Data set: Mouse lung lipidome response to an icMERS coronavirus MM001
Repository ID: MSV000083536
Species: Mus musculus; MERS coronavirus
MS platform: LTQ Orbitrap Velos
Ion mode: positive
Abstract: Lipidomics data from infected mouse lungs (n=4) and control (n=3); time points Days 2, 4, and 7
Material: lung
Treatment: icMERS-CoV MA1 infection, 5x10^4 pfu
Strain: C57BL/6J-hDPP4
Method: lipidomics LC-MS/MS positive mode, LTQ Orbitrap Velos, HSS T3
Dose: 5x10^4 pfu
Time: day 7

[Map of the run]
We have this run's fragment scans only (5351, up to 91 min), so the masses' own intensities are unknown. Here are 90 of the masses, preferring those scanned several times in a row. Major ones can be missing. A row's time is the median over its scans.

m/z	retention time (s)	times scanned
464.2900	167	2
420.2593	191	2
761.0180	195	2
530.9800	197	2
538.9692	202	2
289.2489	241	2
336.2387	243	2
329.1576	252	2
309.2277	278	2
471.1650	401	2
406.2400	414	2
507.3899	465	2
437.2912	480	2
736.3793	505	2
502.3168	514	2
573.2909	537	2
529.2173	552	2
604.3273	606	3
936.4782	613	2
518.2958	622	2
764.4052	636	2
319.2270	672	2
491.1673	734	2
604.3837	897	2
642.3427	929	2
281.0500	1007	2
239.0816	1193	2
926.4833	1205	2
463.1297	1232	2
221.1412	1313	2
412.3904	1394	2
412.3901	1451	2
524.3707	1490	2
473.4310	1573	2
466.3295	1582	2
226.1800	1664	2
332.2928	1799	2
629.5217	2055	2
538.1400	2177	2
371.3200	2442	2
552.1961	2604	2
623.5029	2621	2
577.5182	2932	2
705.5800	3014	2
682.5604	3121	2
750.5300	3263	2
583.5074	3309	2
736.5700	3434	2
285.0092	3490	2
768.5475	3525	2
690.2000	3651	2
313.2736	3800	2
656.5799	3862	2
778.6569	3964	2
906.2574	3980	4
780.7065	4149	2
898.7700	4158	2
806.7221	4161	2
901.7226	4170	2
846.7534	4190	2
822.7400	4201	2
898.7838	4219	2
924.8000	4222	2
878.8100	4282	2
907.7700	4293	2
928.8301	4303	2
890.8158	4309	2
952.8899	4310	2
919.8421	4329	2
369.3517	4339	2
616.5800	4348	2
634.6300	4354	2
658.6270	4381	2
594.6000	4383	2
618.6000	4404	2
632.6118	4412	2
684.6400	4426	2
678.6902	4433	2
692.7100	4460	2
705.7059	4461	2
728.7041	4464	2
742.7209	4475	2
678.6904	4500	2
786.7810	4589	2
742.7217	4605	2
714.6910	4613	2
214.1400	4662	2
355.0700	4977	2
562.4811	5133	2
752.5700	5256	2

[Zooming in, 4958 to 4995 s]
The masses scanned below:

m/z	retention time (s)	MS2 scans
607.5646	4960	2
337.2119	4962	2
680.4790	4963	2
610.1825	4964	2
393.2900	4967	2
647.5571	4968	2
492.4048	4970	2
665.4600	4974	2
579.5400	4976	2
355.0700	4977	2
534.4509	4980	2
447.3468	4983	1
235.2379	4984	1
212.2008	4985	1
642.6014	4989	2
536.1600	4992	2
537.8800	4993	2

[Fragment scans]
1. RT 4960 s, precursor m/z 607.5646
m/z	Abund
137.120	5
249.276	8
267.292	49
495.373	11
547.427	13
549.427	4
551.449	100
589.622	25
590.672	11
Composition C39H75O4+; not identified further. A better scan would help confirm this.

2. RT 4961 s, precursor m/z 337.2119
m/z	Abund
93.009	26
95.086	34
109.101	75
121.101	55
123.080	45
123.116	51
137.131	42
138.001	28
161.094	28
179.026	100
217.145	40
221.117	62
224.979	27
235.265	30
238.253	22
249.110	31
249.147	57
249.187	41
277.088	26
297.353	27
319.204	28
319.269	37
Small ions: 123.116 C9H15+, 121.101 C9H13+, 109.101 C8H13+, 95.086 C7H11+.

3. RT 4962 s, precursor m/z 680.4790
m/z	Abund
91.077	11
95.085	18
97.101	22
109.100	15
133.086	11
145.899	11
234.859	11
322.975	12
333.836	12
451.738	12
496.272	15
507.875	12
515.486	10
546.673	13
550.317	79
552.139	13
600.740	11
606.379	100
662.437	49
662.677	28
Ion formula probably C42H67NO4P+. This ion alone may not settle the call.

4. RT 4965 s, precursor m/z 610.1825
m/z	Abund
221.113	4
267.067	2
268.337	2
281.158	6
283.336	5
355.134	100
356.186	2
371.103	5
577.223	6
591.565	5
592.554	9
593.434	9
Reads as siloxane background ion. A better scan would help confirm this. Estimated probability 0.93.

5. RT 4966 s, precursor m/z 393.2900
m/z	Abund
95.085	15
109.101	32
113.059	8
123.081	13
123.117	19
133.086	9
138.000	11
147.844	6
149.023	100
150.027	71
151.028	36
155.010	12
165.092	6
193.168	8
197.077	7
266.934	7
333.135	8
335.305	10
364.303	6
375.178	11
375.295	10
Small ions: 133.086 C6H13O3+, 123.117 C9H15+, 109.101 C8H13+, 95.085 C7H11+.

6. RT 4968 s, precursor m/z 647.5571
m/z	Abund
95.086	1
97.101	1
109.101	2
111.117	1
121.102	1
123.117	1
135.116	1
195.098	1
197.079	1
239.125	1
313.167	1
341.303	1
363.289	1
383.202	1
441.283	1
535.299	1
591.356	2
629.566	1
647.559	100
C39H76NaO5+; most likely C39H76O5 as [M+Na]+. No structure assigned. Estimated probability 0.96. Class: Glycerolipids.
Assigned peaks: 647.559 = precursor | 363.289 = C21H40NaO3+ | 239.125 = C11H20NaO4+ | 197.079 = C8H14NaO4+ | 195.098 = C9H16NaO3+ | 135.116 = C10H15+ | 123.117 = C9H15+ | 121.102 = C9H13+ | 111.117 = C8H15+ | 109.101 = C8H13+ | 97.101 = C7H13+ | 95.086 = C7H11+

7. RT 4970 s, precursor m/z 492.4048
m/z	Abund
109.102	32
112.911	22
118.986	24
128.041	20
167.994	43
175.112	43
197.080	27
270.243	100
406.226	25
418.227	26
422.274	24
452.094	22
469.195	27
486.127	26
Ion formula probably C30H54NO4+.

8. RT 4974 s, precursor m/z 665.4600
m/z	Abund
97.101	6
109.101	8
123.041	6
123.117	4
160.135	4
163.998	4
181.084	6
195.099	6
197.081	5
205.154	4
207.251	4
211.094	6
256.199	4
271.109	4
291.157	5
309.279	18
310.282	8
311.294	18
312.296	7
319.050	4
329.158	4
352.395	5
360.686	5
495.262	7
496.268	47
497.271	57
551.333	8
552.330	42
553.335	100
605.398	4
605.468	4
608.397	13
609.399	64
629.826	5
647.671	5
Losses from the precursor: C4H8 to 609.399. Small ions: 109.101 C8H13+, 97.101 C7H13+.

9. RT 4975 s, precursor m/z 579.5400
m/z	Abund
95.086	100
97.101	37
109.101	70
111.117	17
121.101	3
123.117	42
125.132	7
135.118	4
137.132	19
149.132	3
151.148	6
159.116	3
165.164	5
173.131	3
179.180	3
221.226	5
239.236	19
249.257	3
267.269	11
Small ions: 165.164 C12H21+, 151.148 C11H19+, 137.132 C10H17+, 125.132 C9H17+, 123.117 C9H15+, 111.117 C8H15+, 109.101 C8H13+, 97.101 C7H13+, 95.086 C7H11+.

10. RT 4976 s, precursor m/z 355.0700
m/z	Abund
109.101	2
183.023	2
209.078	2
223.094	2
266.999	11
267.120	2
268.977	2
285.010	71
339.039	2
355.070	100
Reads as siloxane background ion. Estimated probability 0.95.

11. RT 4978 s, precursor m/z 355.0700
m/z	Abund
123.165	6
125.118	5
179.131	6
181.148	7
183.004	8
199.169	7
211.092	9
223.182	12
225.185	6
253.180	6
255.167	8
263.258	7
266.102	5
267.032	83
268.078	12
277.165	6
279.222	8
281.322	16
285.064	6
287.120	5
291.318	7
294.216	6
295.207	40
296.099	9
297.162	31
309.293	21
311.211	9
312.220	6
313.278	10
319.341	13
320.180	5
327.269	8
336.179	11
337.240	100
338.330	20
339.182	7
Reads as siloxane background ion. A better scan would help confirm this. Estimated probability 0.93.

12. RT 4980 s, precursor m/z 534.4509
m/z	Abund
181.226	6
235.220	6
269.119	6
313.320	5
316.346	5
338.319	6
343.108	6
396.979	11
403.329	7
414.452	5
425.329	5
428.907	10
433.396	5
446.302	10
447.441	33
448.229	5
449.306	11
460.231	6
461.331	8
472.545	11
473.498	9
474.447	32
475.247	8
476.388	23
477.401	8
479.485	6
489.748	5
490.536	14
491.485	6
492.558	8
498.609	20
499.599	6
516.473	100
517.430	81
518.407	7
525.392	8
Ion formula probably C33H60NO4+.

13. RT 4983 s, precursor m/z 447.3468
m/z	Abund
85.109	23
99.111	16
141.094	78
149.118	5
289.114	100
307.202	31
Ion formula probably C28H47O4+. Some main peaks are unassigned, so the spectrum may be mixed.

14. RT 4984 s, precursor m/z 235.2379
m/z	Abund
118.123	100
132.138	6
Composition C12H31N2O2+; not identified further. Estimated probability 0.97.
Assigned peaks: 132.138 = C7H18NO+ | 118.123 = C6H16NO+

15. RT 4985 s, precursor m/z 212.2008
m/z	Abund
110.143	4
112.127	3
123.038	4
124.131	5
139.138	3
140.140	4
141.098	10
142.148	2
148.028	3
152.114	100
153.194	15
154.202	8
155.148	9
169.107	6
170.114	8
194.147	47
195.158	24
Ion formula probably C13H26NO+. Some main peaks are unassigned, so the spectrum may be mixed.

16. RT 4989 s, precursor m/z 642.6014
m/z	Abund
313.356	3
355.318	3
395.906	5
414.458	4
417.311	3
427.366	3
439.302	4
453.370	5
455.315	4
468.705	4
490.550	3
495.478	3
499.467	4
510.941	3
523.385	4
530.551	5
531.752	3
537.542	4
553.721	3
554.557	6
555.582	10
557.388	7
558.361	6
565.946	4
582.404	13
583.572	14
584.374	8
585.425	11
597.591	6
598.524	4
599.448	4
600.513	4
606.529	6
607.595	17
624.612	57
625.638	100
Composition C39H80NO5+; not identified further. A better scan would help confirm this.

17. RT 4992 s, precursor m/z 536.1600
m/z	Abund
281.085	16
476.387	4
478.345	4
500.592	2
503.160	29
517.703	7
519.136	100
Losses from the precursor: NH3 to 519.136. Ranked ion formulas (unconfirmed): C21H30NO15+, score 0.42; C34H22N3O4+, score 0.08.

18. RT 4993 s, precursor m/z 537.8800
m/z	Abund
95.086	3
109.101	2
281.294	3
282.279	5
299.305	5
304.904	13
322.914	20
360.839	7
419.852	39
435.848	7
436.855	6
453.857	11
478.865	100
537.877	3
Reads as inorganic or metal-containing ion. Estimated probability 0.80.

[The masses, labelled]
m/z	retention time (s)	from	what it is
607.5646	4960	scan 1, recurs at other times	probably C39H75O4+ (perhaps background, or a peak's tail)
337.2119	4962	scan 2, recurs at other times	unknown (perhaps background, or a peak's tail)
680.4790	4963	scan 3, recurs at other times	tentatively C42H67NO4P+ (perhaps background, or a peak's tail)
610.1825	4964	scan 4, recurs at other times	probably a siloxane background ion (perhaps background, or a peak's tail)
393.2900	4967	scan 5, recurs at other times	unknown (perhaps background, or a peak's tail)
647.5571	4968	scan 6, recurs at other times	probably C39H76O5 [M+Na]+ (perhaps background, or a peak's tail)
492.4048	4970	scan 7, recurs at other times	tentatively C30H54NO4+ (perhaps background, or a peak's tail)
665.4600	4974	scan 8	unknown
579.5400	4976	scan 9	unknown
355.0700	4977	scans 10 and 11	probably a siloxane background ion
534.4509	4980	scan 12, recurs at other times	tentatively C33H60NO4+ (perhaps background, or a peak's tail)
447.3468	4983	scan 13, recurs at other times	tentatively C28H47O4+ (the spectrum may be mixed) (perhaps background, or a peak's tail)
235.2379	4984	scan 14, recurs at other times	C12H31N2O2+ (perhaps background, or a peak's tail)
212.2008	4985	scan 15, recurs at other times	tentatively C13H26NO+ (the spectrum may be mixed) (perhaps background, or a peak's tail)
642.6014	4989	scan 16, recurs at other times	probably C39H80NO5+ (perhaps background, or a peak's tail)
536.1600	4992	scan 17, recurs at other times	unknown (perhaps background, or a peak's tail)
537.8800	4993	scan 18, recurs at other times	probably an inorganic or metal-containing ion (perhaps background, or a peak's tail)